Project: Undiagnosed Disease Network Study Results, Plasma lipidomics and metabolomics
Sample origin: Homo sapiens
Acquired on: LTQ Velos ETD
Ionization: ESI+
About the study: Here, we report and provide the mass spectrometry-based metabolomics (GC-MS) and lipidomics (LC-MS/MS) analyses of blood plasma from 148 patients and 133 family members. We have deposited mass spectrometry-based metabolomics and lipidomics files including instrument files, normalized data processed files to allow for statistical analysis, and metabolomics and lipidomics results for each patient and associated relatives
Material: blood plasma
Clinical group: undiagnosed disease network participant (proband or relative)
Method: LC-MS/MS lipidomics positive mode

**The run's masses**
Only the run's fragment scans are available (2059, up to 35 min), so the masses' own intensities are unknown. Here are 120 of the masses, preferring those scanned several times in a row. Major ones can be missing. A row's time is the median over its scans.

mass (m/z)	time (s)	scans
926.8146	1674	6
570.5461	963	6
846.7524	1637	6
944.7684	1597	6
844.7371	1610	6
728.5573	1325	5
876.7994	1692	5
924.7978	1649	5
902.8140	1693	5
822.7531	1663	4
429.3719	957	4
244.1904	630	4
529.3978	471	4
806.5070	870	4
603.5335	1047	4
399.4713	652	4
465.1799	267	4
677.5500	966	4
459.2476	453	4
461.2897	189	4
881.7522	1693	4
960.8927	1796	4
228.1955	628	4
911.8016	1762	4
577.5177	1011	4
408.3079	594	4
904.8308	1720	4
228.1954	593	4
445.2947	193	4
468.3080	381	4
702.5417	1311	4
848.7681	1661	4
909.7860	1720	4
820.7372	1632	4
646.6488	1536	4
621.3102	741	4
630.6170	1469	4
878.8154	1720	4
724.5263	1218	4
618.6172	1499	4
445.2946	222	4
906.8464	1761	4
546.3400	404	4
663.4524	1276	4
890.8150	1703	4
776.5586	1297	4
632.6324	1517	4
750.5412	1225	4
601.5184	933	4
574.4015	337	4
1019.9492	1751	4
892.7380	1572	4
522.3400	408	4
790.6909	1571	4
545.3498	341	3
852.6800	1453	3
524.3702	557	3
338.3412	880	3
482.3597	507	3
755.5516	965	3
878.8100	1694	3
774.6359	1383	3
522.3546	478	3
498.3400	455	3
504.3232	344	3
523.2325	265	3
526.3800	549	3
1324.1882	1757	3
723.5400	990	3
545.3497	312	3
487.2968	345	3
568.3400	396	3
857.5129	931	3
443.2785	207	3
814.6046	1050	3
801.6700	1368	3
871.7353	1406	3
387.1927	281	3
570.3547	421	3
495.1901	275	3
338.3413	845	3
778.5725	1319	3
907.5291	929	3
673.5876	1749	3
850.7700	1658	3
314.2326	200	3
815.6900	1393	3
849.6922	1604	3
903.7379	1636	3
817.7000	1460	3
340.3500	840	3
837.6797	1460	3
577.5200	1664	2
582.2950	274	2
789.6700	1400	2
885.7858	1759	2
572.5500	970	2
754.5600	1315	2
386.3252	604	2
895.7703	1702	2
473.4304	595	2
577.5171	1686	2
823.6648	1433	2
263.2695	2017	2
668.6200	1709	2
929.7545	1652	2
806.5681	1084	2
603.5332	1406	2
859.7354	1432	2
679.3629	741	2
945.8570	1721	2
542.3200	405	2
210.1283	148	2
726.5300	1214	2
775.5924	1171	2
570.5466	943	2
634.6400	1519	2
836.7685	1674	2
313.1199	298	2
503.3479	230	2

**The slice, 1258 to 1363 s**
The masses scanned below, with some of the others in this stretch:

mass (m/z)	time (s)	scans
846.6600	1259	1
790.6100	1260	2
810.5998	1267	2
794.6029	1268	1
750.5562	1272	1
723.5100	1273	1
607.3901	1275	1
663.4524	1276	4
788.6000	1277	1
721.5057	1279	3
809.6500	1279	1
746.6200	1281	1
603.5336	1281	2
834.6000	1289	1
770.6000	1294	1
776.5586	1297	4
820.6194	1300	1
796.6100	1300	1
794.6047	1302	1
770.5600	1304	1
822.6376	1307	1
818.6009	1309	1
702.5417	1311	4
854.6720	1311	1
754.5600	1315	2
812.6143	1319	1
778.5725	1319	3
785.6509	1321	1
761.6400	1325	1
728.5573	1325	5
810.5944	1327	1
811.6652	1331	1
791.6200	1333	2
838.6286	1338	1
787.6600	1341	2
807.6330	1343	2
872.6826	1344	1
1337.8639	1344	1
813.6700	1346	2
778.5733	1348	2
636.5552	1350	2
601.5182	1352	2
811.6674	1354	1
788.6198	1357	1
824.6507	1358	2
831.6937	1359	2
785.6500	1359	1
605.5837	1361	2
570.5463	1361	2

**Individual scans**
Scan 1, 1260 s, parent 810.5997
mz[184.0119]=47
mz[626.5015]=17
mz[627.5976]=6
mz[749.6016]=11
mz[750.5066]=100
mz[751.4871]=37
Best ion formula, uncertain: C46H85NO8P+. A better scan would help confirm this. Some main peaks are unassigned, so the spectrum may be mixed.

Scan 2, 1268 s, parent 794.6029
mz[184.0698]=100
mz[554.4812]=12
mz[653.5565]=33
Best ion formula, uncertain: C46H85NO7P+.

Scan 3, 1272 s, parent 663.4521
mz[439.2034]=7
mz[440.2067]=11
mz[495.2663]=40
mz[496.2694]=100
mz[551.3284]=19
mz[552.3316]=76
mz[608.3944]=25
Likely Tris(2,4-di-tert-butylphenyl)phosphate, CC(C)(C)c1ccc(OP(=O)(Oc2ccc(C(C)(C)C)cc2C(C)(C)C)Oc2ccc(C(C)(C)C)cc2C(C)(C)C)c(C(C)(C)C)c1 (C42H63O4P, [M+H]+).

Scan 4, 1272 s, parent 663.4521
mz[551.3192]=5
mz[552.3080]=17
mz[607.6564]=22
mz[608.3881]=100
Ion formula C42H64O4P+; adduct and structure open. A better scan would help confirm this. Some main peaks are unassigned, so the spectrum may be mixed.

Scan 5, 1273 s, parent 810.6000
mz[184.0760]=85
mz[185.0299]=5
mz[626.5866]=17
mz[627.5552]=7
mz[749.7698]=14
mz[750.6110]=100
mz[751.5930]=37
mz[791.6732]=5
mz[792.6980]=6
Best ion formula, uncertain: C46H85NO8P+. A better scan would help confirm this.

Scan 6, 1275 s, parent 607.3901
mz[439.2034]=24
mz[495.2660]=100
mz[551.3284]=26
Likely formula C38H55O4P ([M+H]+, ion C38H56O4P+). Estimated probability 0.88. Class: Organic phosphoric acids and derivatives.
Possible structures for C38H55O4P [M+H]+ (probability):
  CC(C)(C)c1ccc(OP(=O)(Oc2ccc(C(C)(C)C)cc2C(C)(C)C)Oc2ccc(C(C)(C)C)cc2C(C)(C)C)cc1 (in silico), p=16%
  (2-tert-butylphenyl) bis(2,4-ditert-butylphenyl) phosphate, CC(C)(C)c1ccc(OP(=O)(Oc2ccccc2C(C)(C)C)Oc2ccc(C(C)(C)C)cc2C(C)(C)C)c(C(C)(C)C)c1, p=4%
  other, p=80%
Fragment ions:
  439.2034 C26H32O4P+
  495.2660 C30H40O4P+
  551.3284 C34H48O4P+

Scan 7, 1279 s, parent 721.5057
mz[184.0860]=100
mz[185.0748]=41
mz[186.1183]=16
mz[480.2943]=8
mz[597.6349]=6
Best ion formula, uncertain: C38H73O12+. A better scan would help confirm this. Some main peaks are unassigned, so the spectrum may be mixed.

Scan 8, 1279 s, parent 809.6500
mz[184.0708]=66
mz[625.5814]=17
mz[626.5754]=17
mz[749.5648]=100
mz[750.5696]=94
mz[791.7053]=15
Best ion formula, uncertain: C47H90N2O6P+.

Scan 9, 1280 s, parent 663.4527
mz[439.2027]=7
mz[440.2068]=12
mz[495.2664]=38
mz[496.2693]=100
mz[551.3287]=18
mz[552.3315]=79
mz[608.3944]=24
Likely Tris(2,4-di-tert-butylphenyl)phosphate, CC(C)(C)c1ccc(OP(=O)(Oc2ccc(C(C)(C)C)cc2C(C)(C)C)Oc2ccc(C(C)(C)C)cc2C(C)(C)C)c(C(C)(C)C)c1 (C42H63O4P, [M+H]+).

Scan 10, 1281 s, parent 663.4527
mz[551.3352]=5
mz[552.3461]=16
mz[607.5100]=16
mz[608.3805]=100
Ion formula C42H64O4P+; adduct and structure open. A better scan would help confirm this. Some main peaks are unassigned, so the spectrum may be mixed.

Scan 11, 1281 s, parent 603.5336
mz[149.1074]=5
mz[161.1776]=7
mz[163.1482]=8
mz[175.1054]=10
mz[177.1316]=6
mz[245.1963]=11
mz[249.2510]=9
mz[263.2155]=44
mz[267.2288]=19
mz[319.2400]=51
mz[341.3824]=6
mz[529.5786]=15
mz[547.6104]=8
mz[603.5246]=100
Low-mass fragments fit 163.1482 C12H19+, 149.1074 C9H13N2+. Formula: undetermined. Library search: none.

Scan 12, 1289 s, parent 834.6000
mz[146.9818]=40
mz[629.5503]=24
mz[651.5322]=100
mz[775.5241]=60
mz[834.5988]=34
Best ion formula, uncertain: C46H86NNaO8P+. Estimated probability 0.59. Class: Glycerophospholipids.
Fragment ions:
  146.9818 C2H5NaO4P+
  629.5503 C41H73O4+
  775.5241 C43H77NaO8P+
  834.5988 precursor

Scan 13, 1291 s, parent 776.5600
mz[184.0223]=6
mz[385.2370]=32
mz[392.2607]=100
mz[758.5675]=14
Ion formula C45H79NO7P+; adduct and structure open. A better scan would help confirm this.

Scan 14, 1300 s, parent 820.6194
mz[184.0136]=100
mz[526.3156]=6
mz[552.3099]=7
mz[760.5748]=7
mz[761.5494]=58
Best ion formula, uncertain: C48H87NO7P+. A better scan would help confirm this. Estimated probability 0.78.
Fragment ions:
  552.3099 C29H47NO7P+
  761.5494 C45H78O7P+

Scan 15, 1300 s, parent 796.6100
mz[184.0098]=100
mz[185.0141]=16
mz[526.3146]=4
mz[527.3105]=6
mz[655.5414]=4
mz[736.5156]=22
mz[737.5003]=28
Best ion formula, uncertain: C46H85NO7P+. The selected precursor is its M+2 isotope peak.

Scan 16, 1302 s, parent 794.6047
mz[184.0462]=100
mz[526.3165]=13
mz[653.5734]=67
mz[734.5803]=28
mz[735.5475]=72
Best ion formula, uncertain: C46H85NO7P+. A better scan would help confirm this.

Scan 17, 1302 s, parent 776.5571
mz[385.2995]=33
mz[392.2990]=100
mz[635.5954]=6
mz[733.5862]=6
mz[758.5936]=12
Best ion formula, uncertain: C45H79NO7P+.

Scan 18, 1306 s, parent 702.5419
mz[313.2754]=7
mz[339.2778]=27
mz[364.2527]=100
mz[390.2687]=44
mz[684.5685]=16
Best ion formula, uncertain: C39H77NO7P+. Estimated probability 0.82. Class: Glycerophospholipids. A better scan would help confirm this.

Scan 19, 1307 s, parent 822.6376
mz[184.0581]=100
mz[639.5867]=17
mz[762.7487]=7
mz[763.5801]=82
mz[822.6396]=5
Best ion formula, uncertain: C48H89NO7P+. A better scan would help confirm this.

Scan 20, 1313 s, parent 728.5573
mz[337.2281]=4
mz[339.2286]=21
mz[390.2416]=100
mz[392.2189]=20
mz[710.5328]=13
Best ion formula, uncertain: C41H79NO7P+.

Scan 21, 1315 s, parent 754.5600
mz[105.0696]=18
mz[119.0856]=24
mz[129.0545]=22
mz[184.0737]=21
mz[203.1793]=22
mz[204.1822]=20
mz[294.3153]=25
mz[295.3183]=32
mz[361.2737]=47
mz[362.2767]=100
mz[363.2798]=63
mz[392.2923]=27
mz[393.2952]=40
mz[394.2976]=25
Low-mass fragments fit 129.0545 C6H9O3+, 119.0856 C9H11+, 105.0696 C8H9+. Formula: undetermined. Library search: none.

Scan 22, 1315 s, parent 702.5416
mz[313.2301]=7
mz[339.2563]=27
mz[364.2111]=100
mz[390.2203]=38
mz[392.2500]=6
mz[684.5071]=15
Ion formula C39H77NO7P+; adduct and structure open. A better scan would help confirm this.

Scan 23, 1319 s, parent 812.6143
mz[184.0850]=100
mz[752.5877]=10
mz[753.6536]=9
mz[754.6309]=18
Best ion formula, uncertain: C46H87NO8P+. A better scan would help confirm this. Estimated probability 0.69.

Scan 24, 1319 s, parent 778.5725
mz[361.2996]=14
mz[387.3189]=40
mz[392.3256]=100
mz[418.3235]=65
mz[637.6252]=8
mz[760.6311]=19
Best ion formula, uncertain: C45H81NO7P+. A better scan would help confirm this.

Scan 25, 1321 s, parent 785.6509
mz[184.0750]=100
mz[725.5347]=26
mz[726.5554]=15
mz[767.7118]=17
Likely formula C45H89N2O6P ([M+H]+, ion C45H90N2O6P+). Estimated probability 0.81.
Fragment ions:
  184.0750 C12H10NO+

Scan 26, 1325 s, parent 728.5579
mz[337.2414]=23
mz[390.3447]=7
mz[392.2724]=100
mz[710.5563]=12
Ion formula C41H79NO7P+; adduct and structure open. Estimated probability 0.95. Class: Glycerophospholipids. A better scan would help confirm this.

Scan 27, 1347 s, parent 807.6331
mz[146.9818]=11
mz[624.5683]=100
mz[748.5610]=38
Tentatively the lipid SM 40:2;O2 (C45H89N2O6P, [M+Na]+). Estimated probability 0.51.
Fragment ions:
  146.9818 C2H5NaO4P+
  624.5683 C40H75NNaO2+
  748.5610 C42H80NNaO6P+

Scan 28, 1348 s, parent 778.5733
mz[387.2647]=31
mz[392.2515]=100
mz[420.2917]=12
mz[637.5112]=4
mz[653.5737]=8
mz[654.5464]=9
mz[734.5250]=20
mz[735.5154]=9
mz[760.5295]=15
Ion formula C45H81NO7P+; adduct and structure open. A better scan would help confirm this. Estimated probability 0.98.
Fragment ions:
  387.2647 C21H40O4P+
  654.5464 C42H72NO4+
  734.5250 C43H75O7P+•

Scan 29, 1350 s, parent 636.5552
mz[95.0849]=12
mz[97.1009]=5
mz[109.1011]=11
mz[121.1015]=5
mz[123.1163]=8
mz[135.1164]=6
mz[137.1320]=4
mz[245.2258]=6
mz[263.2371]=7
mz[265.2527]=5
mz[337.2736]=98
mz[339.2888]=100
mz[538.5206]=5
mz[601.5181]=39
The fragments point to diacylglycerol: DG 18:1_18:2, C39H70O5, [M+NH4]+.
Fragment ions:
  95.0849 C7H11+
  97.1009 C7H13+
  109.1011 C8H13+
  121.1015 C9H13+
  123.1163 C9H15+
  135.1164 C10H15+
  137.1320 C10H17+
  245.2258 C18H29+
  263.2371 C18H31O+
  265.2527 C18H33O+
  337.2736 C21H37O3+
  339.2888 C21H39O3+
  538.5206 C34H68NO3+
  601.5181 C39H69O4+

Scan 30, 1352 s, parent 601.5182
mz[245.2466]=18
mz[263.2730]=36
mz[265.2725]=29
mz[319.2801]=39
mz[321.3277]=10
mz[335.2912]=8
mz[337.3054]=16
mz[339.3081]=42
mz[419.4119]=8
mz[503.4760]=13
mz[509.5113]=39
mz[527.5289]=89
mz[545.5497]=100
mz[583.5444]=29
Elutes with scan 29, and together they fit one molecule, C39H70O5, as [M+NH4]+ there and [M+H-H2O]+ here. That would make the ion C39H69O4+.

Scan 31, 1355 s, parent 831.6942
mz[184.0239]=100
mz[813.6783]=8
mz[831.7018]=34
Best ion formula, uncertain: C47H96N2O7P+. A better scan would help confirm this.

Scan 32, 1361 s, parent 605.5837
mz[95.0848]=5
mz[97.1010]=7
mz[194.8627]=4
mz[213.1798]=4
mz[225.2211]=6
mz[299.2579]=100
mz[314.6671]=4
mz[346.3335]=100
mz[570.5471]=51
Reads as inorganic or metal-containing ion. A better scan would help confirm this. Estimated probability 0.78.

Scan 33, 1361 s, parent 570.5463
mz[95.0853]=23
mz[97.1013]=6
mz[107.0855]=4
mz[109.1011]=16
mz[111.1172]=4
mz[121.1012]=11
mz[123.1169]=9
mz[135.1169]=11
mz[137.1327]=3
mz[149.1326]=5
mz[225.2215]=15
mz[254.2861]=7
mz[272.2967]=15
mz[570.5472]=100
Best ion formula, uncertain: C35H72NO4+. A better scan would help confirm this. Estimated probability 0.77.
Fragment ions:
  95.0853 C7H11+
  97.1013 C7H13+
  107.0855 C8H11+
  109.1011 C8H13+
  111.1172 C8H15+
  121.1012 C9H13+
  123.1169 C9H15+
  135.1169 C10H15+
  137.1327 C10H17+
  149.1326 C11H17+
  225.2215 C15H29O+
  570.5472 precursor

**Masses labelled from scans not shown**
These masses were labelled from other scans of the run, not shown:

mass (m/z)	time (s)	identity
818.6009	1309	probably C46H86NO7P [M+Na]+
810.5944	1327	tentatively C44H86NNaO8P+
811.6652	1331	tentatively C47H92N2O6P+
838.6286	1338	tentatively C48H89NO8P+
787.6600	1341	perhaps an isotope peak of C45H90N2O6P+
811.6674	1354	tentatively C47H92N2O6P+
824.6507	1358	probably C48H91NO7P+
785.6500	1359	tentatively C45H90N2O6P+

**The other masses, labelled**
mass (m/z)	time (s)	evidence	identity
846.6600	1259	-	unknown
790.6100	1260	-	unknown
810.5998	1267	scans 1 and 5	tentatively C46H85NO8P+ (the spectrum may be mixed)
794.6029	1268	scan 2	tentatively C46H85NO7P+
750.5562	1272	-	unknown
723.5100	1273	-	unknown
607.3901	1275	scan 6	probably C38H55O4P [M+H]+
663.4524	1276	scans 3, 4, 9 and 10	likely Tris(2,4-di-tert-butylphenyl)phosphate, C42H63O4P [M+H]+, usually a lab contaminant
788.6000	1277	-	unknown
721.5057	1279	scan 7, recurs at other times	tentatively C38H73O12+ (the spectrum may be mixed) (perhaps background, or a peak's tail)
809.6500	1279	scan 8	tentatively C47H90N2O6P+
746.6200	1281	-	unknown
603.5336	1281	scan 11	unknown
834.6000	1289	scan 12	tentatively C46H86NNaO8P+
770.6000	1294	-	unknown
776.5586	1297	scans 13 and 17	probably C45H79NO7P+
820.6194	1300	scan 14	tentatively C48H87NO7P+
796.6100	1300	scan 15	perhaps an isotope peak of C46H85NO7P+
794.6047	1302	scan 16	tentatively C46H85NO7P+
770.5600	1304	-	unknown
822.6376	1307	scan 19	tentatively C48H89NO7P+
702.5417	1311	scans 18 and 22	tentatively C39H77NO7P+
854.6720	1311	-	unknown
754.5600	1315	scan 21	unknown
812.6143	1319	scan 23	tentatively C46H87NO8P+
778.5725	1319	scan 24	tentatively C45H81NO7P+
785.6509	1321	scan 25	probably C45H89N2O6P [M+H]+
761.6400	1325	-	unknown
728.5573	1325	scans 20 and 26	tentatively C41H79NO7P+
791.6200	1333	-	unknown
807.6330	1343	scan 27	tentatively SM 40:2;O2, C45H89N2O6P [M+Na]+
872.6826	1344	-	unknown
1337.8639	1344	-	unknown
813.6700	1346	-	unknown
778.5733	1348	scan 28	probably C45H81NO7P+
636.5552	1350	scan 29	DG 18:1_18:2, C39H70O5 [M+NH4]+
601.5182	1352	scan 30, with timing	probably [M+H-H2O]+ of the molecule that gives 636.5552 (DG 18:1_18:2)
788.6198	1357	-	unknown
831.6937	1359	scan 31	tentatively C47H96N2O7P+
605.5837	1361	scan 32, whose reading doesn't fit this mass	unknown
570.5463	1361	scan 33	tentatively C35H72NO4+

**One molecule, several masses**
- At 1350 s, 2 masses probably come from one molecule, DG 18:1_18:2 (C39H70O5): 636.5552 [M+NH4]+ and 601.5182 [M+H-H2O]+.